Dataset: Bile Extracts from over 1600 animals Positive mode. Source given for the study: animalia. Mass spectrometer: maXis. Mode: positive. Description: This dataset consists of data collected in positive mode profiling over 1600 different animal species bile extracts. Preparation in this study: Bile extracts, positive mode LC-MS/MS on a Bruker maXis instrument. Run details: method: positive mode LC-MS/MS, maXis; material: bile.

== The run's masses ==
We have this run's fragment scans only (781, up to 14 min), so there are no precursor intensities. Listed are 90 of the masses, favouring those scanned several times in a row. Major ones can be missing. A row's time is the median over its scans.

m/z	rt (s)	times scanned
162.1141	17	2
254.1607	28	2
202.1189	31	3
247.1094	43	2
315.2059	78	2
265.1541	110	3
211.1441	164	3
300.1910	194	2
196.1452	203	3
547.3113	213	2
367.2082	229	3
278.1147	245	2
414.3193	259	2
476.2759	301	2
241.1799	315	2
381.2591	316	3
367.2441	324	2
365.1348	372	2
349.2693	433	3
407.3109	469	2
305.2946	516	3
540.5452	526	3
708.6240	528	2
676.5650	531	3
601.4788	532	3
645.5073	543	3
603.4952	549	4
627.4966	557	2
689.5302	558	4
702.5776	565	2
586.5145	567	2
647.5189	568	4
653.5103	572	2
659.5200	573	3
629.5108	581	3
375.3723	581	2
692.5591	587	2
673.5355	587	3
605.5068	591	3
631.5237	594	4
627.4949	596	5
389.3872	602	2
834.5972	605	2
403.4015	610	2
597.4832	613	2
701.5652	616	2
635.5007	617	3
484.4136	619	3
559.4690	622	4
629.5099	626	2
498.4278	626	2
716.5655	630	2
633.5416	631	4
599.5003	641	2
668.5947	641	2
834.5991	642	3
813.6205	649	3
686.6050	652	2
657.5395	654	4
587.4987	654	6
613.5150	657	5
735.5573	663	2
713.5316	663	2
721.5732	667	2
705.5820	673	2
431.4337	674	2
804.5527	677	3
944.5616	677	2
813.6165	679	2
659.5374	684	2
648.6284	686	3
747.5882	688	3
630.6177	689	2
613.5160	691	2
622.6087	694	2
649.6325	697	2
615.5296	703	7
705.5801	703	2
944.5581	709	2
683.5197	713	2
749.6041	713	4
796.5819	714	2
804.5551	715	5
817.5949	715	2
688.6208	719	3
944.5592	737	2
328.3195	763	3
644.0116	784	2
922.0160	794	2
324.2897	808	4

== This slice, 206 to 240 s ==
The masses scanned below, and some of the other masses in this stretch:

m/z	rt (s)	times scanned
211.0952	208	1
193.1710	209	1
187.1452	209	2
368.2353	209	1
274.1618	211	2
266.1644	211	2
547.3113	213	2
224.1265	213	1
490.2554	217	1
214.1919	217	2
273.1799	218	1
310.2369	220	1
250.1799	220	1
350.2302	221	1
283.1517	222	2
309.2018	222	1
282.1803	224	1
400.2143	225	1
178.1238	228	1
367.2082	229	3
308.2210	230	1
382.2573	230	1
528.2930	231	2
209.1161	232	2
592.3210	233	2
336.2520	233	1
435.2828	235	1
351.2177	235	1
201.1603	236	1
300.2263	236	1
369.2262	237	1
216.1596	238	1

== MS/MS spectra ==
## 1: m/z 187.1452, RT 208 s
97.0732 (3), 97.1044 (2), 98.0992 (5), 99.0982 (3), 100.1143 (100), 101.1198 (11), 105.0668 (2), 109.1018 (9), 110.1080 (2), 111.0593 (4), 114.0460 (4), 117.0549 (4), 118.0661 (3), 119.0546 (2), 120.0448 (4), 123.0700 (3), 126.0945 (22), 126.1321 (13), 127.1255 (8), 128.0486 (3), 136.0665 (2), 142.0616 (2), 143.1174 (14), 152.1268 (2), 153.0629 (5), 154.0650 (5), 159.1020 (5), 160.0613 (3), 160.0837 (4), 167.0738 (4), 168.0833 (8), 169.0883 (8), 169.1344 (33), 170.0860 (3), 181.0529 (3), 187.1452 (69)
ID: Neutral losses: H2O to 169.1344. Small ions: 169.1344 C9H17N2O+, 109.1018 C8H13+. No confident formula. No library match.

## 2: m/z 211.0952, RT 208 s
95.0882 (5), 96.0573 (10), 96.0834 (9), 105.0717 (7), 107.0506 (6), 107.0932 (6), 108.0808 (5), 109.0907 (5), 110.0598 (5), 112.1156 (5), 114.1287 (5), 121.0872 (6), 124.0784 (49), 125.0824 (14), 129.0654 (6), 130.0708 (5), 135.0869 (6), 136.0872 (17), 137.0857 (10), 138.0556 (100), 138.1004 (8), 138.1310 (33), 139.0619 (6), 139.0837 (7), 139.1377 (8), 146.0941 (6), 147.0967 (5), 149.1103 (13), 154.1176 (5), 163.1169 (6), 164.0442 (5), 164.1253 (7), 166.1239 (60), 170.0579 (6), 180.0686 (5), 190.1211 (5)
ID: Tentative composition C11H15O4+. A better scan would help confirm this. Some main peaks are unassigned, so the spectrum may be mixed.

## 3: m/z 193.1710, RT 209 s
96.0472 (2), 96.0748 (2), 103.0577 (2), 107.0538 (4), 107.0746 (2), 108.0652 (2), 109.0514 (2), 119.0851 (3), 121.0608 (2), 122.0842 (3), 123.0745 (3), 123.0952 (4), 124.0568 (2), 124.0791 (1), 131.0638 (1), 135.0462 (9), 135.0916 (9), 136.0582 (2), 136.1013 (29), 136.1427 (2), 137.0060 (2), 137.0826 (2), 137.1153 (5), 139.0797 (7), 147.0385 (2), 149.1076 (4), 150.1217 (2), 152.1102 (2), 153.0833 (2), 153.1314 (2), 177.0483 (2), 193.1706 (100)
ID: Tentative composition C12H21N2+. A better scan would help confirm this.

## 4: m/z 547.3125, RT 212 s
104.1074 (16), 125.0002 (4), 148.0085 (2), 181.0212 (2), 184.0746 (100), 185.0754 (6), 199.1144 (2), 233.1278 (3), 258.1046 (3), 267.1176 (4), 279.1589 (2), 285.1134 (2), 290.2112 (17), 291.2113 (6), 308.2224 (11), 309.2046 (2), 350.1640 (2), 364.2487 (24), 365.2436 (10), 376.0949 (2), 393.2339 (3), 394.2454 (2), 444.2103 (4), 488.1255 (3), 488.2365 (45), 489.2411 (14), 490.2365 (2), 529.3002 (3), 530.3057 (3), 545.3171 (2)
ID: Neutral losses: C3H9N to 488.2365. Small ions: 104.1074 C5H14NO+. Possible markers: 104.1074 (choline). No confident formula. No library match.

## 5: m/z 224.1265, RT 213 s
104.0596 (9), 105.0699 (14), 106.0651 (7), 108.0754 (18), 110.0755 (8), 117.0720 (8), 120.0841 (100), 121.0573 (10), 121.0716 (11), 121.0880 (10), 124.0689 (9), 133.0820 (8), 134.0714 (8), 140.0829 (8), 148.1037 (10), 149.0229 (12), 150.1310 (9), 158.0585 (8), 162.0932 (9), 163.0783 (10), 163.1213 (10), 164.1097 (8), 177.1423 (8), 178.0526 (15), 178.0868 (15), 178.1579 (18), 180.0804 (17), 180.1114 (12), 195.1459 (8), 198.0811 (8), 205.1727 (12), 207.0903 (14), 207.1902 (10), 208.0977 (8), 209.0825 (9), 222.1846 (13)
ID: Small ions: 106.0651 C7H8N+, 105.0699 C8H9+. No confident formula. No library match.

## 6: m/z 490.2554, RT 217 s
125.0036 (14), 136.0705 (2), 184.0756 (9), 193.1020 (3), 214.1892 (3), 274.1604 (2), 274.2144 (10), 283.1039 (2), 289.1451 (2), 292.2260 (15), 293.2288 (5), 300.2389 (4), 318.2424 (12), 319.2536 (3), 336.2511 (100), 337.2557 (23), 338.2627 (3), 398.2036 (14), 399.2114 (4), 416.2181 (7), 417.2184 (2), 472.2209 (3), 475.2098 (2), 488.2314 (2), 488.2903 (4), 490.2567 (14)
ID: Tentative composition C25H36N3O7+. This ion alone may not settle the call.

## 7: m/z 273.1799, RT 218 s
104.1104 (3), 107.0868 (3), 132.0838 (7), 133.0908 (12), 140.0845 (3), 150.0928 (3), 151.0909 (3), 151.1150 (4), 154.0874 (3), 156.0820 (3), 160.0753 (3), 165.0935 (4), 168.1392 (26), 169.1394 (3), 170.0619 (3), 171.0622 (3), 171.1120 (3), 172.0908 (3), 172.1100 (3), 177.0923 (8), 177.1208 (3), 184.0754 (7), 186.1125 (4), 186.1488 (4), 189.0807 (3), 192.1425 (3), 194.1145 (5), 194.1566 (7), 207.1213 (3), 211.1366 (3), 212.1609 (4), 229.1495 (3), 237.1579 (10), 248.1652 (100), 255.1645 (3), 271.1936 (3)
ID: Neutral losses: 2 H2O to 237.1579. Small ions: 168.1392 C10H18NO+. No confident formula. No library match.

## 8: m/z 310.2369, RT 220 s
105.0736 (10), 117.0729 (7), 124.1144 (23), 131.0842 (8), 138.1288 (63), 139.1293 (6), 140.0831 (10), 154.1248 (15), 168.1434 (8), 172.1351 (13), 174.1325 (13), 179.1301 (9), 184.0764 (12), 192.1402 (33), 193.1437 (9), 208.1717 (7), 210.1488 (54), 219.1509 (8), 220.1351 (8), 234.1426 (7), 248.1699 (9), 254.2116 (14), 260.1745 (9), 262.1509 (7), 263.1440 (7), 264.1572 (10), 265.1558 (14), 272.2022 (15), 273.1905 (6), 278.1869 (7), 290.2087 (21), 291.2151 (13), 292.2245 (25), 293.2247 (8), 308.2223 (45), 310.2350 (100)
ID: Tentative composition C18H32NO3+.

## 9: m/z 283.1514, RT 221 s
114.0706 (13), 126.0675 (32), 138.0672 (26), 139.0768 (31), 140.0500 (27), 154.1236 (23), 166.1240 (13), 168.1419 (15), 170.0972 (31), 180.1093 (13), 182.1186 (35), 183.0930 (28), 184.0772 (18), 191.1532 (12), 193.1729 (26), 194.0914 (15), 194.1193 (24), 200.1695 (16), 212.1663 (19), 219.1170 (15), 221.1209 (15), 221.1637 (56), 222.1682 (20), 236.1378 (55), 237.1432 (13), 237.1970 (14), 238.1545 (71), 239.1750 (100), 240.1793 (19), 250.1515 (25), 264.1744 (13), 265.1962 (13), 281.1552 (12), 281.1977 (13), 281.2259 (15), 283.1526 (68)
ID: Small ions: 166.1240 C10H16NO+, 154.1236 C9H16NO+. No confident formula. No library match.

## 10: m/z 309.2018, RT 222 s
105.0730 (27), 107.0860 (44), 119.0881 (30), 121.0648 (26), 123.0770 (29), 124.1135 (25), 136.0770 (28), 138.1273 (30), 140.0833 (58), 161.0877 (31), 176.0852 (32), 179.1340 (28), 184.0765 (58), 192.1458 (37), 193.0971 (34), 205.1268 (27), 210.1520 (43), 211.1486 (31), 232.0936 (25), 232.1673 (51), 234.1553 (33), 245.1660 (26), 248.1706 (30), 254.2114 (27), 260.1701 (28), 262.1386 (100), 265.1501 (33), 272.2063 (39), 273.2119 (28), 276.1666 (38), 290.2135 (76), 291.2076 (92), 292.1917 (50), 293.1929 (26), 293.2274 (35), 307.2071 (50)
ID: Small ions: 107.0860 C8H11+. No confident formula. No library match.

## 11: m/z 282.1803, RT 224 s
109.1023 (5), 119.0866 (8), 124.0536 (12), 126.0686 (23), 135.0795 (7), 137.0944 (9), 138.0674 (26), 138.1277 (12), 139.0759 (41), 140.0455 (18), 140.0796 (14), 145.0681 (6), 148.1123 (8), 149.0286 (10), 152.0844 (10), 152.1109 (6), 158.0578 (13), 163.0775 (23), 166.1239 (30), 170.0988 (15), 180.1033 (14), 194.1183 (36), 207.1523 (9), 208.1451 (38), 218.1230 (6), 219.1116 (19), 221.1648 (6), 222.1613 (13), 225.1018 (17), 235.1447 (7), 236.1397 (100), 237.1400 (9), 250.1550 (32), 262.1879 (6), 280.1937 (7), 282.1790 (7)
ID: C14H24N3O3+; most likely C14H23N3O3 as [M+H]+. No structure assigned. A better scan would help confirm this. Estimated probability 0.77.
Fragment ions: 282.1790 C14H24N3O3+ precursor; 250.1550 C13H20N3O2+ (CH4O lost); 236.1397 C12H18N3O2+ (C2H6O lost); 235.1447 C13H19N2O2+ (CH5NO lost); 221.1648 C13H21N2O+ (CH3NO2 lost); 219.1116 C12H15N2O2+; 208.1451 C11H18N3O+ (C3H6O2 lost); 194.1183 C11H16NO2+ (C3H8N2O lost); 180.1033 C10H14NO2+; 166.1239 C10H16NO+; 148.1123 C10H14N+; 140.0455 C5H6N3O2+; 139.0759 C8H11O2+; 138.1277 C9H16N+; 135.0795 C9H11O+; 119.0866 C9H11+; 109.1023 C8H13+

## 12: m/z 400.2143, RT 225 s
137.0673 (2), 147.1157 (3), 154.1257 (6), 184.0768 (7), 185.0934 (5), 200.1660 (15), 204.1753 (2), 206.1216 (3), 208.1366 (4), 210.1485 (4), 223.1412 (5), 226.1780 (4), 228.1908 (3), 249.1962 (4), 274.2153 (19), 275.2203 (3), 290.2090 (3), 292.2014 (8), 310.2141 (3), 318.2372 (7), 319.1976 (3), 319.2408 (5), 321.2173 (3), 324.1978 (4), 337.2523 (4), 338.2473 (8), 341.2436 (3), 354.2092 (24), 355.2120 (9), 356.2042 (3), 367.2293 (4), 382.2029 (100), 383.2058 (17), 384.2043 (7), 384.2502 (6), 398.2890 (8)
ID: Neutral losses: H2O to 382.2029, CH2O2 to 354.2092. Ranked ion formulas (unconfirmed): C23H30NO5+, score 0.60. The first would be C23H29NO5 as [M+H]+. Under C23H30NO5+: assigned product ions: 382.2029 C23H28NO4+, 354.2092 C22H28NO3+, 210.1485 C12H20NO2+, 200.1660 C11H22NO2+, 184.0768 C12H10NO+. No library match.

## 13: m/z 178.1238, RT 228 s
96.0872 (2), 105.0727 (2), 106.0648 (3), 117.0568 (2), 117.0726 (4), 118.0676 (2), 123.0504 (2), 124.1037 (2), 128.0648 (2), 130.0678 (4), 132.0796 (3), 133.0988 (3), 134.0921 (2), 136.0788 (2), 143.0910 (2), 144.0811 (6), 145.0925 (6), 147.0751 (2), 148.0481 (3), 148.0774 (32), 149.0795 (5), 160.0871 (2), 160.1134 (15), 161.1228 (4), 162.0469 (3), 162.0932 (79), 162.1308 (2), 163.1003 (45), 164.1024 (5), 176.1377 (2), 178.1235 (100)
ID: Neutral losses: H2O to 160.1134. No confident formula. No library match.

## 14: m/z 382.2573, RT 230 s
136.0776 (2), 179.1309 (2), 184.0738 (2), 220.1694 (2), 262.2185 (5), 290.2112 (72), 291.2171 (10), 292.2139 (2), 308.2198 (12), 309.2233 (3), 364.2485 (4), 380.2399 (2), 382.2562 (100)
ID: Tentative composition C21H36NO5+. Estimated probability 0.67.
Candidates for C21H35NO5 [M+H]+, with the chance of each: 2,3-dihydroxypropyl 4-(11-hydroxyundecylamino)benzoate, O=C(OCC(O)CO)c1ccc(NCCCCCCCCCCCO)cc1, p=15%; not listed, p=85%
Fragment ions: 382.2562 C21H36NO5+ precursor; 364.2485 C21H34NO4+ (H2O lost); 308.2198 C18H30NO3+ (C3H6O2 lost); 290.2112 C18H28NO2+ (C3H8O3 lost); 262.2185 C17H28NO+

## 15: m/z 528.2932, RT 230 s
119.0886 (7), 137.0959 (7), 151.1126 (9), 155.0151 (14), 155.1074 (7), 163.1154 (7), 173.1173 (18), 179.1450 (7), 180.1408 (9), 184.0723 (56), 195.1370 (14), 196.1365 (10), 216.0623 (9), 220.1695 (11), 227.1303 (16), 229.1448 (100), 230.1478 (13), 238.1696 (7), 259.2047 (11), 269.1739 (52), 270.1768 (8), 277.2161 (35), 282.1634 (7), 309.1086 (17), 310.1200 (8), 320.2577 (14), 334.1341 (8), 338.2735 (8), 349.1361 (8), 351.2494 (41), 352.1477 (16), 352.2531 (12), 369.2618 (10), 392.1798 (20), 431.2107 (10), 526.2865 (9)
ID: Tentative composition C23H47NO10P+. Estimated probability 0.69.
Fragment ions: 369.2618 C21H37O5+; 351.2494 C21H35O4+; 320.2577 C20H34NO2+; 309.1086 C12H22O7P+; 277.2161 C18H29O2+; 269.1739 C15H25O4+; 259.2047 C18H27O+; 229.1448 C12H21O4+; 220.1695 C14H22NO+; 216.0623 C5H15NO6P+; 195.1370 C12H19O2+; 184.0723 C5H15NO4P+; 173.1173 C9H17O3+; 155.1074 C9H15O2+; 151.1126 C10H15O+; 137.0959 C9H13O+

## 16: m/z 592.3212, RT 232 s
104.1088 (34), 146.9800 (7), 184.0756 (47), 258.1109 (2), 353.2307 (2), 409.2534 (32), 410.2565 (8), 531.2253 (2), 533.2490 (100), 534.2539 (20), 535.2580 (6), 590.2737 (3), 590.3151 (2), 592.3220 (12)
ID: A weak lead: LPC 18:1;O3, C26H52NO10P, [M+Na]+. This ion alone may not settle the call. Estimated probability 0.86.
Fragment ions: 533.2490 C23H43NaO10P+ (C3H9N lost); 184.0756 C12H10NO+

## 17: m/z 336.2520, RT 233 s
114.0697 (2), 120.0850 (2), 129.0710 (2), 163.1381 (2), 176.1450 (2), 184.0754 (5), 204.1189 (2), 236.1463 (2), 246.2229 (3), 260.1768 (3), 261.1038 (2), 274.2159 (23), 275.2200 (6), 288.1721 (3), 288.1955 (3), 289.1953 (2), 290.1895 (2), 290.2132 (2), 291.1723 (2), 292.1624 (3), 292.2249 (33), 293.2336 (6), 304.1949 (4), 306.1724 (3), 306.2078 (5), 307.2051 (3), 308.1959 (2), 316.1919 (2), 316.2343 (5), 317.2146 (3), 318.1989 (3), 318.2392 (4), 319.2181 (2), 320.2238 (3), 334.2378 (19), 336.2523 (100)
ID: Tentative composition C20H34NO3+. Estimated probability 0.71.
Fragment ions: 336.2523 C20H34NO3+ precursor; 320.2238 C19H30NO3+ (CH4 lost); 318.2392 C20H32NO2+ (H2O lost); 306.2078 C18H28NO3+ (C2H6 lost); 292.2249 C18H30NO2+ (C2H4O lost); 290.2132 C18H28NO2+ (C2H6O lost); 288.1955 C18H26NO2+; 274.2159 C18H28NO+ (C2H6O2 lost); 246.2229 C17H28N+ (C3H6O3 lost); 129.0710 C10H9+

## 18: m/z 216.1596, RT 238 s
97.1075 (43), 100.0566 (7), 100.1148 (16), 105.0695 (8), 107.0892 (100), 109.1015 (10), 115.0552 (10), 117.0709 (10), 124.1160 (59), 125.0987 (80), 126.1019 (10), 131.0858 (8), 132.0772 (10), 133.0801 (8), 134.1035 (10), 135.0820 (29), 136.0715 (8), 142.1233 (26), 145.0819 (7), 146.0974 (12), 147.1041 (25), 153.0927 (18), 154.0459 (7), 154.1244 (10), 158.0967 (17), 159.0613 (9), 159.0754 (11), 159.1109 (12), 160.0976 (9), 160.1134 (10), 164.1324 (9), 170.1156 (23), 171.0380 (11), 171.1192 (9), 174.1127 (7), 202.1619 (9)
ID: Tentative composition C11H22NO3+. Some main peaks are unassigned, so the spectrum may be mixed.

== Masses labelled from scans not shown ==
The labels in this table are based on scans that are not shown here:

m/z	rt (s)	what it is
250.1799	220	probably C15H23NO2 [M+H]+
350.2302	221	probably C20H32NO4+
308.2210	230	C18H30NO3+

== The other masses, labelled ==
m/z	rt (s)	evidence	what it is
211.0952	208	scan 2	tentatively C11H15O4+ (the spectrum may be mixed)
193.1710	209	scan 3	tentatively C12H21N2+
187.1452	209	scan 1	not assigned
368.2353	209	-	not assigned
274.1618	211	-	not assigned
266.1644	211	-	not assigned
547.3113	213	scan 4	not assigned
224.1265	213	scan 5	not assigned
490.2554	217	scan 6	tentatively C25H36N3O7+
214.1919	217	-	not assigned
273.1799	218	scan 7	not assigned
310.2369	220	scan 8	tentatively C18H32NO3+
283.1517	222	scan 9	not assigned
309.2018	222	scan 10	not assigned
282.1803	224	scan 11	probably C14H23N3O3 [M+H]+
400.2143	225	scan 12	not assigned
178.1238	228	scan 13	not assigned
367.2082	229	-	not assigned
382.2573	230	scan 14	tentatively C21H36NO5+
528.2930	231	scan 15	tentatively C23H47NO10P+
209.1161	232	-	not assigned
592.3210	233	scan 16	tentatively LPC 18:1;O3, C26H52NO10P [M+Na]+
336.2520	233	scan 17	tentatively C20H34NO3+
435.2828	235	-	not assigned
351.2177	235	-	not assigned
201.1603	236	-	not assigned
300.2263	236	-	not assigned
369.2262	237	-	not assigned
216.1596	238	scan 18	tentatively C11H22NO3+ (the spectrum may be mixed)